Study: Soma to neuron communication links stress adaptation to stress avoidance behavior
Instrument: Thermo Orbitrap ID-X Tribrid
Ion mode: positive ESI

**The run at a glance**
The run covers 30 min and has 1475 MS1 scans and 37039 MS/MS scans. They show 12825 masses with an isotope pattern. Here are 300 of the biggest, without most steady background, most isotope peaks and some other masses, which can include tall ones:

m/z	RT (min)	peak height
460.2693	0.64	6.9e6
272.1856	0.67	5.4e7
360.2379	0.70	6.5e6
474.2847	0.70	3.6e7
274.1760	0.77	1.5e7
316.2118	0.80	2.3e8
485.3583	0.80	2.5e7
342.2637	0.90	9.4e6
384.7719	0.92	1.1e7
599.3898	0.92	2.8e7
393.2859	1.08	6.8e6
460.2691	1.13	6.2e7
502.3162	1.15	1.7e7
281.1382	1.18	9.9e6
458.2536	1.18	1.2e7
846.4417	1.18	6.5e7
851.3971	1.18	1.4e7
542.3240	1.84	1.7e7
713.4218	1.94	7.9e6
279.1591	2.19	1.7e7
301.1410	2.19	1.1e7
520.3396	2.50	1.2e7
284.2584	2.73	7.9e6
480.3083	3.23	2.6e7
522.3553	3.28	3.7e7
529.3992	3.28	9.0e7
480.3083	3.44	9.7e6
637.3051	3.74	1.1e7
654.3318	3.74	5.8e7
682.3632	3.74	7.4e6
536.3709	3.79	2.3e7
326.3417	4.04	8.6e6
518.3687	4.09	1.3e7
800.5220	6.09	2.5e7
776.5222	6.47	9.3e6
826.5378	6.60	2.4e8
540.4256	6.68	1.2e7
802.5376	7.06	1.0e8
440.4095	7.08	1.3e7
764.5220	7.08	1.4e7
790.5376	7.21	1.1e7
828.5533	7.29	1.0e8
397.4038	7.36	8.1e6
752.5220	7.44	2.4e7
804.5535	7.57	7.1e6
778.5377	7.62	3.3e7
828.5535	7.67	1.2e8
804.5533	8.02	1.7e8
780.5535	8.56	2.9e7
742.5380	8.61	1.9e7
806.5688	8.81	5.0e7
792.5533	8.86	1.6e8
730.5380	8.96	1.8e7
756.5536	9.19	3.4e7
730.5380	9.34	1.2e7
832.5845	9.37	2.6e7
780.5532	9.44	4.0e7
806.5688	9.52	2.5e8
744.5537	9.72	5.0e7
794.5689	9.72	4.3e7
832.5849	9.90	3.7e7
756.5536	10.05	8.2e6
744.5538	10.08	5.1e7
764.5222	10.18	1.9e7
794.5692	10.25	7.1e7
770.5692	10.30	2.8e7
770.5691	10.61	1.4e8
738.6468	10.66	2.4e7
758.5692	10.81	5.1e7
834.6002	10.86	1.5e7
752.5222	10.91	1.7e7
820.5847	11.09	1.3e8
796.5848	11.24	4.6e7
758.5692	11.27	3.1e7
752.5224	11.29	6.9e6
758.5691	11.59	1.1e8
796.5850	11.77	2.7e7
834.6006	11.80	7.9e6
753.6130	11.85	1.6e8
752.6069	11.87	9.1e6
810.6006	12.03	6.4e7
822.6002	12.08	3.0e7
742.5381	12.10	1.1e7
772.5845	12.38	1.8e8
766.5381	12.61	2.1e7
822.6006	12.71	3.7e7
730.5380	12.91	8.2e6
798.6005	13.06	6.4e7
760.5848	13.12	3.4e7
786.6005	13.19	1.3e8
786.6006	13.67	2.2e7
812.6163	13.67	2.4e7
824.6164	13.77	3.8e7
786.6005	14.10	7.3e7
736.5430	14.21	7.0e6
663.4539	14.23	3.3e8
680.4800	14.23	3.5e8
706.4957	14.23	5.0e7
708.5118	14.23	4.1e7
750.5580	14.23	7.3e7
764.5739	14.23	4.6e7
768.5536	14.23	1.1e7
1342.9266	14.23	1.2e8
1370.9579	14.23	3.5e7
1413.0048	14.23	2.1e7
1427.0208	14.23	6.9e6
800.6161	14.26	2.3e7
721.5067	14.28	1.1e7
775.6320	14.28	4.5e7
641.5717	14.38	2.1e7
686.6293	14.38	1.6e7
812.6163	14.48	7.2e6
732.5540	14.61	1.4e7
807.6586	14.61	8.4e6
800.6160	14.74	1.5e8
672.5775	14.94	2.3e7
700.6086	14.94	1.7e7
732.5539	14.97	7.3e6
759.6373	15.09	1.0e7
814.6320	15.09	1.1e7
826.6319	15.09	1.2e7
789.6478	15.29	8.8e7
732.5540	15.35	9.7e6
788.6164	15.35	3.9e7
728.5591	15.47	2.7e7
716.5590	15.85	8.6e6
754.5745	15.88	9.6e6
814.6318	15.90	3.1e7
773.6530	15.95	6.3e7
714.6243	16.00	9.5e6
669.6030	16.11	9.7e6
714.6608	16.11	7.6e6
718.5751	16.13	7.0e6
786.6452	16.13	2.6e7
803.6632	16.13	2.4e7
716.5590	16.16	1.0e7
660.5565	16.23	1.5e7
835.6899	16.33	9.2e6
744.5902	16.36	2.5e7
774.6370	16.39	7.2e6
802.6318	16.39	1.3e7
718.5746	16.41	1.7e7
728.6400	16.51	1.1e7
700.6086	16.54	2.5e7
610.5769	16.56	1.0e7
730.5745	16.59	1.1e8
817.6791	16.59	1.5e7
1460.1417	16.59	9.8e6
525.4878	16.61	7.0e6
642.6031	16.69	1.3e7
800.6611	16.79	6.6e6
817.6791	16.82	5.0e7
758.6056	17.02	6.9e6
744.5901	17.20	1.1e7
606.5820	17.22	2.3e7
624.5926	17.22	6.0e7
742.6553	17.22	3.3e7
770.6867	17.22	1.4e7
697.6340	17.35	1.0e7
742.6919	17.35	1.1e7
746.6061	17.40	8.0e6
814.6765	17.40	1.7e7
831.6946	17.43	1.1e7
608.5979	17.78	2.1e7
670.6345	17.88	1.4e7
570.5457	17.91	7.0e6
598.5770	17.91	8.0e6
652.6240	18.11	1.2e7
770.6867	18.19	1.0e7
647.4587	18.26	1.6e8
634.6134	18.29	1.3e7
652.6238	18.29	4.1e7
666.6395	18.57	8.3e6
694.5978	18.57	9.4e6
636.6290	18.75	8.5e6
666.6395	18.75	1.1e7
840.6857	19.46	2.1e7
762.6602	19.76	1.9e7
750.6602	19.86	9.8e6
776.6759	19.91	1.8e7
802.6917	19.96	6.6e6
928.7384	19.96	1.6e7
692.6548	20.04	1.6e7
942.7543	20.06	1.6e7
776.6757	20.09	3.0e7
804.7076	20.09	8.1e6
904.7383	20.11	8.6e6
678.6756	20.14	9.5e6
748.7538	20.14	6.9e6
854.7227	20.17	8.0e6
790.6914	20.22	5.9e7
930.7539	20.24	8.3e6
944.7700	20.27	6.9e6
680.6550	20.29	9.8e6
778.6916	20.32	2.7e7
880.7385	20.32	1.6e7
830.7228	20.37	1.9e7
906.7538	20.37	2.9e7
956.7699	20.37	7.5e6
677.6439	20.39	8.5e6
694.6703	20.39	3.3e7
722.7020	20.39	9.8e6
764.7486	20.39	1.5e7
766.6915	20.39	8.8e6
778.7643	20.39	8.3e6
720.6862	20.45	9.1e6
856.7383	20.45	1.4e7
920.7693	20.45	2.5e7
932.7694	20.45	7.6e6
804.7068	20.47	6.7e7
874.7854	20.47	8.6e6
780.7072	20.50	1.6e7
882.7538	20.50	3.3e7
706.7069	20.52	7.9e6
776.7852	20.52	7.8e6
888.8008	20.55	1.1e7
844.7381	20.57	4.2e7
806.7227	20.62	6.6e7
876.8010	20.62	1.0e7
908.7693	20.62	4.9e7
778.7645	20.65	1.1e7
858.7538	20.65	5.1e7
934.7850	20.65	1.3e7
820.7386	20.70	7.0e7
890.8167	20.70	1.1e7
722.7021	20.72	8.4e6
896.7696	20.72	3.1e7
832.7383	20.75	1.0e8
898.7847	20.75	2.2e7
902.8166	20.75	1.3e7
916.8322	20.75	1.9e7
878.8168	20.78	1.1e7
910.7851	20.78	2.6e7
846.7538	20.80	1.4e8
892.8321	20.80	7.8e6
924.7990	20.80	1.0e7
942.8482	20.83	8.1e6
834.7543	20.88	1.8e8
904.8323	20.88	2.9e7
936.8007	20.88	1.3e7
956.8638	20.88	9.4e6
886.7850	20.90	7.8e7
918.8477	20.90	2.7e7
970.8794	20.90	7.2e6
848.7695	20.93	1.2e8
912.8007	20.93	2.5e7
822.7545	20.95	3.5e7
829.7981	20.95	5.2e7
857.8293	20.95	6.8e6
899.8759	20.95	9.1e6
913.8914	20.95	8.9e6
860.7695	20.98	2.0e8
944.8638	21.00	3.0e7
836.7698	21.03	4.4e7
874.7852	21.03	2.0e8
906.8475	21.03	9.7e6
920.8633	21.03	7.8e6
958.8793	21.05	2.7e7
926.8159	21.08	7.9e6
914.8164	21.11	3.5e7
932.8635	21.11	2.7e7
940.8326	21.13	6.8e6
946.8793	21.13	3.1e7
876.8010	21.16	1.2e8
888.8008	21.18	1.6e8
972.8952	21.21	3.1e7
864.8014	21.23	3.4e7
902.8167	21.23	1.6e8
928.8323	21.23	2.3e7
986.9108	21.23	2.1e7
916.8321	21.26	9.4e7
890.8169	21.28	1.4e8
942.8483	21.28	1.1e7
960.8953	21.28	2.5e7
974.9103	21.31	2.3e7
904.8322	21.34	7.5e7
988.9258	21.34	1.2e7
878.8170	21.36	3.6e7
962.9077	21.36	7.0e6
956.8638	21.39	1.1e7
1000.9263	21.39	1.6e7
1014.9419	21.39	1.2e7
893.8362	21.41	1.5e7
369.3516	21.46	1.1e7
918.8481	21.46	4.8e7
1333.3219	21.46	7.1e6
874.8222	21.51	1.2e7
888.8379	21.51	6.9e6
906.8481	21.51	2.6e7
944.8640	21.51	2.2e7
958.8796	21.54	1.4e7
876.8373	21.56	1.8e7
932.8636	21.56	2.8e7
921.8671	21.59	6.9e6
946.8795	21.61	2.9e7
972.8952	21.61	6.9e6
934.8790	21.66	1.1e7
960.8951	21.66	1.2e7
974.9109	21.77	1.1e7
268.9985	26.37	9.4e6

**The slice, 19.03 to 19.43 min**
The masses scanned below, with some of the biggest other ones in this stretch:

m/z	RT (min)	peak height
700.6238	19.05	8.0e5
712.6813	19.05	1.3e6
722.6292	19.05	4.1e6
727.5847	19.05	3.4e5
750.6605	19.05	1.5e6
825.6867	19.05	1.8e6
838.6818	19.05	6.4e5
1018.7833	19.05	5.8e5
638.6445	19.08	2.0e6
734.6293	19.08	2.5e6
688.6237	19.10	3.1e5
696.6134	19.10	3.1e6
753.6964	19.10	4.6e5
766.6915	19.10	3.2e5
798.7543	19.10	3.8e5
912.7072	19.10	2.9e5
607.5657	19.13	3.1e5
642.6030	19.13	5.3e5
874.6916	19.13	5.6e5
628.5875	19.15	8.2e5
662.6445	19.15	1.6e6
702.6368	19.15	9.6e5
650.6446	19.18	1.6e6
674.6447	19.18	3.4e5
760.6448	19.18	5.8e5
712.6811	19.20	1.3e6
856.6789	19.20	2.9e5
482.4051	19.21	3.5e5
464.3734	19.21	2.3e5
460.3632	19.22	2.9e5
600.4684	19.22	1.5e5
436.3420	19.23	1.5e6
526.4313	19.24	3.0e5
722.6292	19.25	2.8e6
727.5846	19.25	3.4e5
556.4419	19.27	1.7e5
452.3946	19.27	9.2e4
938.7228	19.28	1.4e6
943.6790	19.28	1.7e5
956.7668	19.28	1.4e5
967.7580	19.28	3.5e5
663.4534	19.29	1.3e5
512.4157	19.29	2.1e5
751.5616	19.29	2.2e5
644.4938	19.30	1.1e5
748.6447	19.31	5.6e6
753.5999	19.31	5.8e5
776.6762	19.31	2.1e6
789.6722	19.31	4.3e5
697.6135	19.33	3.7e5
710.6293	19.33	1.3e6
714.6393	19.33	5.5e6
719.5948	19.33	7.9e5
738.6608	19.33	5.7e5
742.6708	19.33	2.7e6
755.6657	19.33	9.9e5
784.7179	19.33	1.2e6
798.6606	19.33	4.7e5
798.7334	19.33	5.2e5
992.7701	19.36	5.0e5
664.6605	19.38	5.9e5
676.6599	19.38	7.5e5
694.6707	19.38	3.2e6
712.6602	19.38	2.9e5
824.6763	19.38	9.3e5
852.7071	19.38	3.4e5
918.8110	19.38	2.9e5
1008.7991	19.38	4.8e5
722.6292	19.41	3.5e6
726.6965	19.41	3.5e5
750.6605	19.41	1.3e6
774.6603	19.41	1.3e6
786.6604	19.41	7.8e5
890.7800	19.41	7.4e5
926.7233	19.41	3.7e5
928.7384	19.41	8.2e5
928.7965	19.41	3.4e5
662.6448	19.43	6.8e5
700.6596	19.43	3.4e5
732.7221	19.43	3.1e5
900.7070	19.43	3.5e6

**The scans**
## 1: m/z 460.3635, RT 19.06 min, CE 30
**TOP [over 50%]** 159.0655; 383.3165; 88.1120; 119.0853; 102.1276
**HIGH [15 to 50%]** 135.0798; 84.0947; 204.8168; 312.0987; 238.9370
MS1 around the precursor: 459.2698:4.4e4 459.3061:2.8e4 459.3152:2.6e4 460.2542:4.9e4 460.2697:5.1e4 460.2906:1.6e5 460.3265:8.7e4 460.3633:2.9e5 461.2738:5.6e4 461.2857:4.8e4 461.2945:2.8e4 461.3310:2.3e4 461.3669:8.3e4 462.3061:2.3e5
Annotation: Composition C25H50NO6+; not identified further. Estimated probability 0.96.
Peaks: 159.0655 C7H11O4+; 135.0798 C9H11O+; 119.0853 C9H11+

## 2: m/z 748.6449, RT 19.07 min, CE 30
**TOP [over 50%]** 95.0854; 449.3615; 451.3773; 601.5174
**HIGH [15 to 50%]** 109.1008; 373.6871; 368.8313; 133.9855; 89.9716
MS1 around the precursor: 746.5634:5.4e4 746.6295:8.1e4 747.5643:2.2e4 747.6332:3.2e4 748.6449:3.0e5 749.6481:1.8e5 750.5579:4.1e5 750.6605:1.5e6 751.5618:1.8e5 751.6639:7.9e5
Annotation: [M+NH4]+ of TG 43:3, C46H82O6 (rule-based lipid annotation). Only the total of carbons and double bonds is known.
Peaks: 601.5174 C39H69O4+; 451.3773 C28H51O4+; 449.3615 C28H49O4+; 109.1008 C8H13+; 95.0854 C7H11+

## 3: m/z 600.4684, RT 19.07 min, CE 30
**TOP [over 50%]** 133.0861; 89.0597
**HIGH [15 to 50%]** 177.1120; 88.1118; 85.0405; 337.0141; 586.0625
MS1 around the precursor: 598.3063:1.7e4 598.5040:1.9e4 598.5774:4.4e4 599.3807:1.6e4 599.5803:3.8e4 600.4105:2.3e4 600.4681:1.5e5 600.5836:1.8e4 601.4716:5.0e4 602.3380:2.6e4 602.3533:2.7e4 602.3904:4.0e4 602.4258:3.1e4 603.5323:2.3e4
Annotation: Composition C30H66NO10+; not identified further. Estimated probability 0.99. Likely class: Organooxygen compounds.
Peaks: 177.1120 C8H17O4+; 133.0861 C6H13O3+; 89.0597 C4H9O2+

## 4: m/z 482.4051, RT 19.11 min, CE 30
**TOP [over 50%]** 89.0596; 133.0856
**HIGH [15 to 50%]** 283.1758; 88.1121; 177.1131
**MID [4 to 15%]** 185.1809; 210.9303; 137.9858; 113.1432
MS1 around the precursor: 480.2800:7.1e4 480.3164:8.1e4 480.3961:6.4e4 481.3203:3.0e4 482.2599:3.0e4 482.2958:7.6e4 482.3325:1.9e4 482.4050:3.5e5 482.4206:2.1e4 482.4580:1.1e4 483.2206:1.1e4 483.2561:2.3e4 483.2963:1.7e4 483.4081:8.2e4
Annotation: Composition C25H56NO7+; not identified further. Estimated probability 0.98. Likely class: Organooxygen compounds.

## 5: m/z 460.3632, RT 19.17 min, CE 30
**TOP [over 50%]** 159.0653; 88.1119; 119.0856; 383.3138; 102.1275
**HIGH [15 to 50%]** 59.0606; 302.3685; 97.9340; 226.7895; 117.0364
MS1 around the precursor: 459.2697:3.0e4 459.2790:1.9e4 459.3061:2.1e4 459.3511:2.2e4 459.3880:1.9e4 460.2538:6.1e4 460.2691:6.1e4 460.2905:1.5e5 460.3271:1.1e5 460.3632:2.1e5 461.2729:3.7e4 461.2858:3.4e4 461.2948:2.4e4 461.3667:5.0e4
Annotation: Composition C25H50NO6+; not identified further. Estimated probability 0.96.
Peaks: 383.3138 C23H43O4+; 159.0653 C7H11O4+; 119.0856 C9H11+

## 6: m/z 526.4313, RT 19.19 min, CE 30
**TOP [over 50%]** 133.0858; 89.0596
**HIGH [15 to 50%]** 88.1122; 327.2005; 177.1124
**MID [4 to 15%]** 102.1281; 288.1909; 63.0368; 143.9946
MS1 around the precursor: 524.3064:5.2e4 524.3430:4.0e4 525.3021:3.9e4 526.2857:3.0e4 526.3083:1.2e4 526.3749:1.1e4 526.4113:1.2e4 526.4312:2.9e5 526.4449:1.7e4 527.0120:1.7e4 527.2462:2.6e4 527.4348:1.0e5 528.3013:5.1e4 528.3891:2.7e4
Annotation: Composition C27H60NO8+; not identified further. Estimated probability 0.99. Likely class: Organooxygen compounds.
Peaks: 327.2005 C14H31O8+

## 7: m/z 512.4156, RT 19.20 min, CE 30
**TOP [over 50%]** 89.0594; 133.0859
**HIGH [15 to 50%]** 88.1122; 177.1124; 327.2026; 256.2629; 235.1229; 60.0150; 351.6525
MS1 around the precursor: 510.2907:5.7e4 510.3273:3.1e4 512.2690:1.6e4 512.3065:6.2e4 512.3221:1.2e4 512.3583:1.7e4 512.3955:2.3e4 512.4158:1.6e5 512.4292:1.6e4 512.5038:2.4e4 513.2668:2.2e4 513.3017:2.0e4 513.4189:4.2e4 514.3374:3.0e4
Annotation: Composition C26H58NO8+; not identified further. Estimated probability 0.99. Likely class: Organooxygen compounds.
Peaks: 256.2629 C16H34NO+; 177.1124 C8H17O4+; 133.0859 C6H13O3+; 89.0594 C4H9O2+

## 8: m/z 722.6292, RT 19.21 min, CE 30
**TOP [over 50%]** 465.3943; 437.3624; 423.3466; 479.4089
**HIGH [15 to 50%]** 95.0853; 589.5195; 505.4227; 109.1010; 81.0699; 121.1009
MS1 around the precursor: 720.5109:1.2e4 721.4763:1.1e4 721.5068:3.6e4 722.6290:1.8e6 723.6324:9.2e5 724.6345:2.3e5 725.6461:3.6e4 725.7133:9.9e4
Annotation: Lipid: TG 41:2 (C44H80O6, [M+NH4]+). Sum composition; the individual chains are not resolved.
Peaks: 589.5195 C38H69O4+; 479.4089 C30H55O4+; 465.3943 C29H53O4+; 437.3624 C27H49O4+; 423.3466 C26H47O4+; 121.1009 C9H13+; 109.1010 C8H13+; 95.0853 C7H11+; 81.0699 C6H9+

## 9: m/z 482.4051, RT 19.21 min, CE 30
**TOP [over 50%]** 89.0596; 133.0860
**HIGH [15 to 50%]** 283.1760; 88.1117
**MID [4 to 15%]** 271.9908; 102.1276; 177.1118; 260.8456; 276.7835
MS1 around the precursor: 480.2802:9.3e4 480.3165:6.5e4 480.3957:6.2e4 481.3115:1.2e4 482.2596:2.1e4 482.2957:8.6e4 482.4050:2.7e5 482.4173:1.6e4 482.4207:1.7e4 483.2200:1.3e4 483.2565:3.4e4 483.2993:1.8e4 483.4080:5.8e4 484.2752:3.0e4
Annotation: Likely formula C25H52O7 ([M+NH4]+, ion C25H56NO7+). Estimated probability 0.92. Likely class: Organooxygen compounds.
Structure candidates for C25H52O7 [M+NH4]+, most likely first: CCCCCCCCCCCCCOCCOCCOCCOCCOCCOCCO (0.28); CCCCCCCCCCCC(C)OCCOCCOCCOCCOCCOCCO (in silico) (0.06); none of these (0.66)

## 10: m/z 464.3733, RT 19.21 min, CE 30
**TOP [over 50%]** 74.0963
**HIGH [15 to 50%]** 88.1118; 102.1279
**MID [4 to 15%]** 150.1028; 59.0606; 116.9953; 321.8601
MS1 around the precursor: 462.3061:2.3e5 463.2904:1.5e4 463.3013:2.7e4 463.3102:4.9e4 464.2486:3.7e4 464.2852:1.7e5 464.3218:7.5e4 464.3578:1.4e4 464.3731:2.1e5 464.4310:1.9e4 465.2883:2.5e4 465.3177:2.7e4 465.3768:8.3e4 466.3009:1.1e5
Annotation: Composition C28H50NO4+; not identified further. Estimated probability 0.98.
Peaks: 150.1028 C10H14O+•; 102.1279 C6H16N+; 88.1118 C5H14N+; 74.0963 C4H12N+

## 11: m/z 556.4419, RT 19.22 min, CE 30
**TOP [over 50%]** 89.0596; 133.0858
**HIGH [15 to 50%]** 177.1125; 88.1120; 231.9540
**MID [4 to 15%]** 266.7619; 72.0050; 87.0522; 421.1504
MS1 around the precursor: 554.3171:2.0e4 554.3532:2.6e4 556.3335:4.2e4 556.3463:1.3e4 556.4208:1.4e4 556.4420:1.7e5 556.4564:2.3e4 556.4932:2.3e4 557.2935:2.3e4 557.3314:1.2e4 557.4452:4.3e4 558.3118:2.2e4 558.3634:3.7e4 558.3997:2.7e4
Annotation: Composition C28H62NO9+; not identified further. Estimated probability 0.97.
Peaks: 177.1125 C8H17O4+; 133.0858 C6H13O3+; 89.0596 C4H9O2+

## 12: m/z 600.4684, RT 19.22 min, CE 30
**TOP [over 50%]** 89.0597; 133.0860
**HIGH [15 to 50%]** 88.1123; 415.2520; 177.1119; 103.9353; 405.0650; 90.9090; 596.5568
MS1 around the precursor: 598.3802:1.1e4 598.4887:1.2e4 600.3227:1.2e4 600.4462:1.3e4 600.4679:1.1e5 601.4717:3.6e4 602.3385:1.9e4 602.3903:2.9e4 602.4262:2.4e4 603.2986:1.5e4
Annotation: Composition C30H66NO10+; not identified further. Estimated probability 1.00. Likely class: Organooxygen compounds.
Peaks: 415.2520 C18H39O10+; 177.1119 C8H17O4+; 133.0860 C6H13O3+; 89.0597 C4H9O2+

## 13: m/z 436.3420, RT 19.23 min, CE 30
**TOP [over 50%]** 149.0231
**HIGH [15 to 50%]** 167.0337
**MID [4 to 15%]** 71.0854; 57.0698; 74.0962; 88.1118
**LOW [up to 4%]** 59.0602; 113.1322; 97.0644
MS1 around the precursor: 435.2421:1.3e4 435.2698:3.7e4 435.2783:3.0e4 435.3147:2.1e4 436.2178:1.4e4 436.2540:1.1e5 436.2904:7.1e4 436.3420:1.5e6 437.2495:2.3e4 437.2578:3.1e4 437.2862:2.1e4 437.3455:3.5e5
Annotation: Likely formula C26H42O4 ([M+NH4]+, ion C26H46NO4+). Estimated probability 0.97.
Peaks: 167.0337 C8H7O4+; 149.0231 C8H5O3+; 71.0854 C5H11+; 57.0698 C4H9+

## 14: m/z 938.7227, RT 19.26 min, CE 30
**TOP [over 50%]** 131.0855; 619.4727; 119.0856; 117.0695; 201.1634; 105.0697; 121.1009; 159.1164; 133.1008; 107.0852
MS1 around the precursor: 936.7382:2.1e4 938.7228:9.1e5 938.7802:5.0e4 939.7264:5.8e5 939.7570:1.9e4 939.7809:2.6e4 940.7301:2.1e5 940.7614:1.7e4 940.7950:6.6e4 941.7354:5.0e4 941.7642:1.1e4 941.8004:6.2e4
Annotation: Lipid: TG 58:13 (C61H92O6, [M+NH4]+).
Peaks: 619.4727 C41H63O4+; 201.1634 C15H21+; 159.1164 C12H15+; 133.1008 C10H13+; 131.0855 C10H11+; 121.1009 C9H13+; 119.0856 C9H11+; 117.0695 C9H9+; 107.0852 C8H11+; 105.0697 C8H9+

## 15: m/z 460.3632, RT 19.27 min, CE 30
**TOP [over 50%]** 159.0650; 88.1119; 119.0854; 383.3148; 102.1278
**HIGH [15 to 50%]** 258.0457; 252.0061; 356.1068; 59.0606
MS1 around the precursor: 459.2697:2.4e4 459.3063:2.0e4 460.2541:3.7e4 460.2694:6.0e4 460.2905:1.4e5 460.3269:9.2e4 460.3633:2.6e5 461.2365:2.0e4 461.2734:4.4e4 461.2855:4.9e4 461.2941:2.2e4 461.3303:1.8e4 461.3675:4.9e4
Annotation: Composition C25H50NO6+; not identified further. Estimated probability 0.96.
Peaks: 383.3148 C23H43O4+; 159.0650 C7H11O4+; 119.0854 C9H11+

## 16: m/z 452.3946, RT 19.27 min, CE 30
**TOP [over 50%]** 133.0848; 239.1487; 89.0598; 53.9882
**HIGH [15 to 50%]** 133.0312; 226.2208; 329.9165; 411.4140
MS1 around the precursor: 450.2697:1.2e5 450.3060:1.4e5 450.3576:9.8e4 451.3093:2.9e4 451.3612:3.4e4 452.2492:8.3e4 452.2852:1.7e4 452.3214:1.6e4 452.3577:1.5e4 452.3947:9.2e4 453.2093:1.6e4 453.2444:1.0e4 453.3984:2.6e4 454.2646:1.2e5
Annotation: Ion formula probably C24H54NO6+. Estimated probability 0.57. The spectrum may be mixed.
Structure candidates for C24H50O6 [M+NH4]+, most likely first: CCCCCCCCCCCCCCOCCOCCOCCOCCOCCO (0.39); none of these (0.61)
Peaks: 239.1487 C10H23O6+

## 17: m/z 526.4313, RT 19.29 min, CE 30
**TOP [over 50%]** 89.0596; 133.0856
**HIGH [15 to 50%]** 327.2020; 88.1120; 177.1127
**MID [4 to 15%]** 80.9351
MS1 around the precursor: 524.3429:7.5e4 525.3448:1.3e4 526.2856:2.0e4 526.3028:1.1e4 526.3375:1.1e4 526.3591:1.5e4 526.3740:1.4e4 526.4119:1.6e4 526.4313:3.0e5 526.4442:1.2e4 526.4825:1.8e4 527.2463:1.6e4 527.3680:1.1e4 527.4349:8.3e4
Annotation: Composition C27H60NO8+; not identified further. Estimated probability 0.99. Likely class: Organooxygen compounds.

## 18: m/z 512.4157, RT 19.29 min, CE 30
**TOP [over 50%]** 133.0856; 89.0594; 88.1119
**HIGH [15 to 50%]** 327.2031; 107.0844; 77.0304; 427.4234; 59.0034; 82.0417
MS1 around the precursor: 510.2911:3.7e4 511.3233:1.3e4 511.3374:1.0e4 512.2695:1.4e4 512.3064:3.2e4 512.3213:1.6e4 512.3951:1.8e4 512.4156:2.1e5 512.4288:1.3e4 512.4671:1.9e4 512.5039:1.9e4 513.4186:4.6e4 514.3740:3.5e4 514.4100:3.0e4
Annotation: Composition C26H58NO8+; not identified further. Estimated probability 0.99. Likely class: Organooxygen compounds.
Peaks: 133.0856 C6H13O3+; 107.0844 C8H11+; 89.0594 C4H9O2+

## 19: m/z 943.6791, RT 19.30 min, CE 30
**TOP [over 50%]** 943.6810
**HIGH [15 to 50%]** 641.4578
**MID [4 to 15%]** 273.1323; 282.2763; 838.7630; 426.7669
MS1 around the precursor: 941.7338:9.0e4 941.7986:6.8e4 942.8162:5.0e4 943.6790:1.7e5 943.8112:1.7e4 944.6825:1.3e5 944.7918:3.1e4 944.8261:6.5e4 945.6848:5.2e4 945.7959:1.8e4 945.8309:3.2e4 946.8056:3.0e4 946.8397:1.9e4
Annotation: Appears at about the same time as scan 14, and the two masses fit one molecule, C61H92O6, as [M+NH4]+ there and [M+Na]+ here. The ion is then C61H92NaO6+.

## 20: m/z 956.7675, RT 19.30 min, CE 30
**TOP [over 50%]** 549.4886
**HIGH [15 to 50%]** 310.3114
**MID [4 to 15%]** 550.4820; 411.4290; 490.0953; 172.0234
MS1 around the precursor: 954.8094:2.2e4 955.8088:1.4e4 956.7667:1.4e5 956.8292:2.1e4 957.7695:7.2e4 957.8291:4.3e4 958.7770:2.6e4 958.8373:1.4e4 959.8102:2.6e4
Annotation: Tentatively CCCCCCCCC=CCCCCCCCC(=O)OCC(COP(=O)(O)OCCNC(=O)CCCCCCCCCCCCCCCCC)OC(=O)CCCCCCCCCCCCC or a related isomer (C55H106NO9P, [M+H]+). Estimated probability 0.52. Likely class: Glycerophospholipids.
Peaks: 550.4820 C34H64NO4+; 172.0234 C6H6NO5+

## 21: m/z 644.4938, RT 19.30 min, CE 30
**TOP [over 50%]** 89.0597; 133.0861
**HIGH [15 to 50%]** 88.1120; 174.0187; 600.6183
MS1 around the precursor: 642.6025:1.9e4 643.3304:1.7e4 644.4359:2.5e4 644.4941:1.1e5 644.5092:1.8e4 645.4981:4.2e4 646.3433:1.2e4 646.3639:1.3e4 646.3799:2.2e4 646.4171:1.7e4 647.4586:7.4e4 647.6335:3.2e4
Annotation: Ion formula probably C32H70NO11+. Estimated probability 0.72. Likely class: Organooxygen compounds.
Peaks: 133.0861 C6H13O3+; 89.0597 C4H9O2+

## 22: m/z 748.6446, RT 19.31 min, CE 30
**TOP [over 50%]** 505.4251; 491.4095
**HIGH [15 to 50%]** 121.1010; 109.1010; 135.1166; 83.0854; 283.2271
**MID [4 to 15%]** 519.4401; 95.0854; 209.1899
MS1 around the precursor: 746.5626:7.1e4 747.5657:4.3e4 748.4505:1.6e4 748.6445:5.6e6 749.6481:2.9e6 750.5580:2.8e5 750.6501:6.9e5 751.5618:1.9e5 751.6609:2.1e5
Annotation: triacylglycerol; TG 43:3; C46H82O6; [M+NH4]+. Sum composition; the individual chains are not resolved.
Peaks: 519.4401 C33H59O4+; 505.4251 C32H57O4+; 491.4095 C31H55O4+; 283.2271 C17H31O3+; 209.1899 C14H25O+; 135.1166 C10H15+; 121.1010 C9H13+; 109.1010 C8H13+; 95.0854 C7H11+; 83.0854 C6H11+

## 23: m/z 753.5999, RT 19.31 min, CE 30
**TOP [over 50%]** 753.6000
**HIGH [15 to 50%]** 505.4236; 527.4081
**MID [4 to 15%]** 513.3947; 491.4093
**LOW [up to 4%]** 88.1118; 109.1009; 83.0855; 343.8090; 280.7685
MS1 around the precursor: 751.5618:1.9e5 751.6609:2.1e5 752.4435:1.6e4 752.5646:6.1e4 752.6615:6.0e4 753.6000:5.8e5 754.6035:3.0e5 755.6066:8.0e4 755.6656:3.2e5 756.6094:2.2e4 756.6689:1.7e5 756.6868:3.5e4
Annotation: This mass peaks at the same time as that of scan 2, and together they fit one molecule, C46H82O6, as [M+NH4]+ there and [M+Na]+ here. So this ion is probably C46H82NaO6+.
Peaks: 753.6000 C46H82NaO6+ precursor; 527.4081 C34H55O4+; 505.4236 C32H57O4+; 491.4093 C31H55O4+; 109.1009 C8H13+; 83.0855 C6H11+

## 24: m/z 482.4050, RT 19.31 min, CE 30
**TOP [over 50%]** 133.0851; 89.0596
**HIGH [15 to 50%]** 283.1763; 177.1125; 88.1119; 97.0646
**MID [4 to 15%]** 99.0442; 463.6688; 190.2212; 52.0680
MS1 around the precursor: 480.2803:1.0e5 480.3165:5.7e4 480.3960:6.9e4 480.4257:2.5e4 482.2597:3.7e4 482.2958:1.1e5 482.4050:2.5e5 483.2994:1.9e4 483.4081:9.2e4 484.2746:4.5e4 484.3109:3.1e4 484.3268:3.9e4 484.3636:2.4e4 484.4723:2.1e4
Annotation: Likely formula C25H52O7 ([M+NH4]+, ion C25H56NO7+). Estimated probability 0.91. Likely class: Organooxygen compounds.
Structure candidates for C25H52O7 [M+NH4]+, most likely first: CCCCCCCCCCCCCOCCOCCOCCOCCOCCOCCO (0.28); CCCCCCCCCCCC(C)OCCOCCOCCOCCOCCOCCO (in silico) (0.06); none of these (0.66)
Peaks: 99.0442 C5H7O2+; 97.0646 C6H9O+

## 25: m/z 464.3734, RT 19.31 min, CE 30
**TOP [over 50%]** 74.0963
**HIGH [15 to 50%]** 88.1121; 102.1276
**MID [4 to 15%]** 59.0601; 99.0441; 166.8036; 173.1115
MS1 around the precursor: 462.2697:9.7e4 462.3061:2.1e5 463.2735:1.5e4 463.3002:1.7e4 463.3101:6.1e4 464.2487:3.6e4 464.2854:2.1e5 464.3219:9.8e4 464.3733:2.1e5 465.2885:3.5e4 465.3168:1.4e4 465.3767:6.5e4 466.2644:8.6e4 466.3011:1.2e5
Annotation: Composition C28H50NO4+; not identified further. Estimated probability 0.98.
Peaks: 102.1276 C6H16N+; 99.0441 C5H7O2+; 88.1121 C5H14N+; 74.0963 C4H12N+

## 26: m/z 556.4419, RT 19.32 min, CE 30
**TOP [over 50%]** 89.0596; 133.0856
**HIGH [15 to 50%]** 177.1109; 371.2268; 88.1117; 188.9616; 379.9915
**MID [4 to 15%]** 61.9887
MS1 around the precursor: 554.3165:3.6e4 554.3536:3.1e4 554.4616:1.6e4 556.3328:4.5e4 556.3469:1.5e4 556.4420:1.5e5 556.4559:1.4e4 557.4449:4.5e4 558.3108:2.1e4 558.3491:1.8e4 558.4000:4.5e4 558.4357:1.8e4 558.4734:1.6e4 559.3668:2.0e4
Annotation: [M+NH4]+ of C28H58O9; probably Octaethylene glycol monododecyl ether, CCCCCCCCCCCCOCCOCCOCCOCCOCCOCCOCCOCCO or a near isomer. Estimated probability 0.73. Likely class: Organooxygen compounds.
Peaks: 371.2268 C16H35O9+; 177.1109 C8H17O4+; 133.0856 C6H13O3+; 89.0596 C4H9O2+

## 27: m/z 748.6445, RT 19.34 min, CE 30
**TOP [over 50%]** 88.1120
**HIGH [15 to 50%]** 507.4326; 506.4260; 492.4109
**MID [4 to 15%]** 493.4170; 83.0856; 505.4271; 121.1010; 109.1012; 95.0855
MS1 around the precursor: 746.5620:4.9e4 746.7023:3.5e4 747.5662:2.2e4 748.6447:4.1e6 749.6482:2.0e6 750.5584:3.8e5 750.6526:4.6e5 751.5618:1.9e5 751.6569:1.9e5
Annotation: Composition C46H86NO6+; not identified further. Estimated probability 0.99. Likely class: Glycerolipids.
Peaks: 121.1010 C9H13+; 109.1012 C8H13+; 95.0855 C7H11+; 83.0856 C6H11+

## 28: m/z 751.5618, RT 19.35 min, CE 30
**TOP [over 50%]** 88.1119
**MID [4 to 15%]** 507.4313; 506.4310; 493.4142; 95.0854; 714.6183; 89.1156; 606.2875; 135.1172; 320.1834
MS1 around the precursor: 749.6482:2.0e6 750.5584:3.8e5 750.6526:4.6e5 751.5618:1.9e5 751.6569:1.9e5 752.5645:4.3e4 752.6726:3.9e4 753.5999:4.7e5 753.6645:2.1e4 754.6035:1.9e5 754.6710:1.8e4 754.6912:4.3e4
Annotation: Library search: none. No confident formula. Low-mass fragments fit 95.0854 C7H11+, 88.1119 C5H14N+. The spectrum may be mixed.

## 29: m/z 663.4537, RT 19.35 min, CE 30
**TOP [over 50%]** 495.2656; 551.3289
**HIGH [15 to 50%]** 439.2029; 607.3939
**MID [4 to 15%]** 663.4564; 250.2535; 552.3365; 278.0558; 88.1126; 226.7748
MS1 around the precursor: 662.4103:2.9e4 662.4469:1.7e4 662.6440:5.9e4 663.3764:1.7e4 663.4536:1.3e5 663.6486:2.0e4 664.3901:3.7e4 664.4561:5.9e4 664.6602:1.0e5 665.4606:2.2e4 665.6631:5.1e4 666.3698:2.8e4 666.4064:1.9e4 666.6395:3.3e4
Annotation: [M+H]+ of C42H63O4P, probably Tris(2,4-di-tert-butylphenyl)phosphate, CC(C)(C)c1ccc(OP(=O)(Oc2ccc(C(C)(C)C)cc2C(C)(C)C)Oc2ccc(C(C)(C)C)cc2C(C)(C)C)c(C(C)(C)C)c1. Estimated probability 0.79. Likely class: Organic phosphoric acids and derivatives.
Structure candidates for C42H63O4P [M+H]+, most likely first: Tris(2,4-di-tert-butylphenyl)phosphate, CC(C)(C)c1ccc(OP(=O)(Oc2ccc(C(C)(C)C)cc2C(C)(C)C)Oc2ccc(C(C)(C)C)cc2C(C)(C)C)c(C(C)(C)C)c1 (0.79); tris(3,5-ditert-butylphenyl) phosphate, CC(C)(C)c1cc(OP(=O)(Oc2cc(C(C)(C)C)cc(C(C)(C)C)c2)Oc2cc(C(C)(C)C)cc(C(C)(C)C)c2)cc(C(C)(C)C)c1 (0.04); none of these (0.17)
Peaks: 663.4564 C42H64O4P+ precursor; 551.3289 C34H48O4P+; 495.2656 C30H40O4P+; 439.2029 C26H32O4P+

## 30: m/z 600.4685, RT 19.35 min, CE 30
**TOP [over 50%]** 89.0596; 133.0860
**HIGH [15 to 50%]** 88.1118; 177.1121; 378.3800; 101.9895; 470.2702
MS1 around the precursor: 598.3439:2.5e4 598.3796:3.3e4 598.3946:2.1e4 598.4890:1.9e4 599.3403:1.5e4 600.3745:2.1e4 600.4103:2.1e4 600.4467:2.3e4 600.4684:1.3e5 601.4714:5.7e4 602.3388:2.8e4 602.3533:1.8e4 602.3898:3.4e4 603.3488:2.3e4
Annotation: Composition C30H66NO10+; not identified further. Estimated probability 0.90. Likely class: Organooxygen compounds.
Peaks: 177.1121 C8H17O4+; 133.0860 C6H13O3+; 89.0596 C4H9O2+

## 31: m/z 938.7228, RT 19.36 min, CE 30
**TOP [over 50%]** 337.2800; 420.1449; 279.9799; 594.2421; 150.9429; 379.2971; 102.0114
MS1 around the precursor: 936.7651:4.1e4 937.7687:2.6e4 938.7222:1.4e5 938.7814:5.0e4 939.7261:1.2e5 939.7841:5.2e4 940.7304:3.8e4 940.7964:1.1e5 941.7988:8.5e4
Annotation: Ion formula probably C61H96NO6+. A better scan would help confirm this. Much of the strong signal is not assigned to this ion.

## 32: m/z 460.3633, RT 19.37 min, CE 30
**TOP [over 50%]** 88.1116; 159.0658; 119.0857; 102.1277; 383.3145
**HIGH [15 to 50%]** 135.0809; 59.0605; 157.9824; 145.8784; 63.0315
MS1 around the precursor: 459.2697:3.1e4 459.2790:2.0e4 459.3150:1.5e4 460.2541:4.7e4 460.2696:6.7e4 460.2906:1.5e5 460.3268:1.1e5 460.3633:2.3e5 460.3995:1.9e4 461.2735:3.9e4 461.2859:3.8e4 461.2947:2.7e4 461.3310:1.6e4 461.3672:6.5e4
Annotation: Composition C25H50NO6+; not identified further. Estimated probability 0.96.
Peaks: 383.3145 C23H43O4+; 159.0658 C7H11O4+; 135.0809 C9H11O+; 119.0857 C9H11+

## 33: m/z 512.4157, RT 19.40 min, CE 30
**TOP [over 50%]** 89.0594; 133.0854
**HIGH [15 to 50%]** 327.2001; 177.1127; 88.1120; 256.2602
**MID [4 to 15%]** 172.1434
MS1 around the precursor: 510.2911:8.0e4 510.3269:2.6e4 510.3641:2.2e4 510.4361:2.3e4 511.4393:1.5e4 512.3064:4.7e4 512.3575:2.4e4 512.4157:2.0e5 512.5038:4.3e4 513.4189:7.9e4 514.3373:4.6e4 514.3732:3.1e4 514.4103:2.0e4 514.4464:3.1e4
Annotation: Composition C26H58NO8+; not identified further. Estimated probability 0.99. Likely class: Organooxygen compounds.
Peaks: 327.2001 C14H31O8+; 177.1127 C8H17O4+; 133.0854 C6H13O3+; 89.0594 C4H9O2+

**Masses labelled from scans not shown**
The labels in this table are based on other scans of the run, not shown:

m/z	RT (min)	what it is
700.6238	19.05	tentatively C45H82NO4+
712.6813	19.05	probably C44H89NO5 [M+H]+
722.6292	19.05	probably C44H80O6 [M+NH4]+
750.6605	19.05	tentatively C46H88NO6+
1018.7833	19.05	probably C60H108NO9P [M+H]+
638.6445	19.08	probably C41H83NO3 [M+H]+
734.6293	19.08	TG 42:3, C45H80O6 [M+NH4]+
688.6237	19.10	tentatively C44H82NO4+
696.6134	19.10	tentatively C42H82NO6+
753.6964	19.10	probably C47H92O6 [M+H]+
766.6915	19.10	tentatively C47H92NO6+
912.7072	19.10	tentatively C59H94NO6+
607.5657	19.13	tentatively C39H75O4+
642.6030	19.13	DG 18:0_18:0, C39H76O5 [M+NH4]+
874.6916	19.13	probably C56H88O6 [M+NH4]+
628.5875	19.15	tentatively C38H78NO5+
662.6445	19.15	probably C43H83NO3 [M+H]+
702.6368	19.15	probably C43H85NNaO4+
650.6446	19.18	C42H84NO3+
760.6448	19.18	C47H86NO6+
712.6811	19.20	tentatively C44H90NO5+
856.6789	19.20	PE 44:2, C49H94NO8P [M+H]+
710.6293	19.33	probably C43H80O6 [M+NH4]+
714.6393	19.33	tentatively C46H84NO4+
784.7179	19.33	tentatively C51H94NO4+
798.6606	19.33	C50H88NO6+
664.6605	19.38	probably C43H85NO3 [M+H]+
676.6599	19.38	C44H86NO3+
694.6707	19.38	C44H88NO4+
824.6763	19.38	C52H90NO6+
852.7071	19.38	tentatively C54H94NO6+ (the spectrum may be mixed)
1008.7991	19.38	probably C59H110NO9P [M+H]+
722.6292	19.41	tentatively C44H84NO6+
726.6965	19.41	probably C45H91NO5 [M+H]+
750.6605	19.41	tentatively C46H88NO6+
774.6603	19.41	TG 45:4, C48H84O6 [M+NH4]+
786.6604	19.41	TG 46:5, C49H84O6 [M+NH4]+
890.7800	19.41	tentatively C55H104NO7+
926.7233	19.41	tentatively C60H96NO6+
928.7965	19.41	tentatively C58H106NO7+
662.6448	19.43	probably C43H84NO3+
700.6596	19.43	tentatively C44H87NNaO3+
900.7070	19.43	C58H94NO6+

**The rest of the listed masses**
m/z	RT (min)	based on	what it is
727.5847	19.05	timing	probably [M+Na]+ of the molecule that gives 722.6292 (C44H80O6)
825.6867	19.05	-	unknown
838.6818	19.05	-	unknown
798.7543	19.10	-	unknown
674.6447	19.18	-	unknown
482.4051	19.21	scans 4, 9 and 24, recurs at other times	probably C25H52O7 [M+NH4]+ (perhaps background, or a peak's tail)
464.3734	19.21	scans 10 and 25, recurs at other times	C28H50NO4+ (perhaps background, or a peak's tail)
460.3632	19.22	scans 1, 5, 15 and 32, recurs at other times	C25H50NO6+ (perhaps background, or a peak's tail)
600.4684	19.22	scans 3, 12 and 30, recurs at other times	C30H66NO10+ (perhaps background, or a peak's tail)
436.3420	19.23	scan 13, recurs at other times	probably C26H42O4 [M+NH4]+ (perhaps background, or a peak's tail)
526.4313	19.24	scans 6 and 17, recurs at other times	C27H60NO8+ (perhaps background, or a peak's tail)
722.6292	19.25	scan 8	TG 41:2, C44H80O6 [M+NH4]+
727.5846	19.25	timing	probably [M+Na]+ of the molecule that gives 722.6292 (TG 41:2)
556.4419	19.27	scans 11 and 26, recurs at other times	likely Octaethylene glycol monododecyl ether or an isomer, C28H58O9 [M+NH4]+, usually a lab contaminant (perhaps background, or a peak's tail)
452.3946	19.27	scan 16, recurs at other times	tentatively C24H54NO6+ (the spectrum may be mixed) (perhaps background, or a peak's tail)
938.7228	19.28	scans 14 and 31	TG 58:13, C61H92O6 [M+NH4]+
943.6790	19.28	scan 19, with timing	probably [M+Na]+ of the molecule that gives 938.7228 (TG 58:13)
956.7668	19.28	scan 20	tentatively CCCCCCCCC=CCCCCCCCC(=O)OCC(COP(=O)(O)OCCNC(=O)CCCCCCCCCCCCCCCCC)OC(=O)CCCCCCCCCCCCC or an isomer, C55H106NO9P [M+H]+
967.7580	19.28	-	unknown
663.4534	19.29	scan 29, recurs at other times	likely Tris(2,4-di-tert-butylphenyl)phosphate, C42H63O4P [M+H]+, usually a lab contaminant (perhaps background, or a peak's tail)
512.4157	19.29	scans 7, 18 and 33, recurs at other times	C26H58NO8+ (perhaps background, or a peak's tail)
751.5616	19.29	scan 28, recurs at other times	unknown (perhaps background, or a peak's tail)
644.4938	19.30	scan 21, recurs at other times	tentatively C32H70NO11+ (perhaps background, or a peak's tail)
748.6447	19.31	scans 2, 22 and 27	TG 43:3, C46H82O6 [M+NH4]+
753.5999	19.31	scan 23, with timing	probably [M+Na]+ of the molecule that gives 748.6447 (TG 43:3)
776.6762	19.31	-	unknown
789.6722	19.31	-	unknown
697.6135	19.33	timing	probably [M+H]+ of the molecule that gives 714.6393 (tentatively C46H80O4)
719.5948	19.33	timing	probably [M+Na]+ of the molecule that gives 714.6393 (tentatively C46H80O4)
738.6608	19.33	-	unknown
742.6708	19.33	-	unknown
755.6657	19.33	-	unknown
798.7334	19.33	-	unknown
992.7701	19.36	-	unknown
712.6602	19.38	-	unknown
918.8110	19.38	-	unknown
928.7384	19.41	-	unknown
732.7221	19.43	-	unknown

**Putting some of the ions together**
- At 19.05 min, 2 masses probably come from one molecule, C44H80O6: 722.6292 [M+NH4]+ and 727.5847 [M+Na]+.
- At 19.25 min, 2 masses probably come from one molecule, TG 41:2 (C44H80O6): 722.6292 [M+NH4]+ and 727.5846 [M+Na]+.
- At 19.28 min, 2 masses probably come from one molecule, TG 58:13 (C61H92O6): 938.7228 [M+NH4]+ and 943.6790 [M+Na]+.
- At 19.31 min, 2 masses probably come from one molecule, TG 43:3 (C46H82O6): 748.6447 [M+NH4]+ and 753.5999 [M+Na]+.
- At 19.33 min, 3 masses probably come from one molecule, C46H80O4: 714.6393 [M+NH4]+, 697.6135 [M+H]+ and 719.5948 [M+Na]+.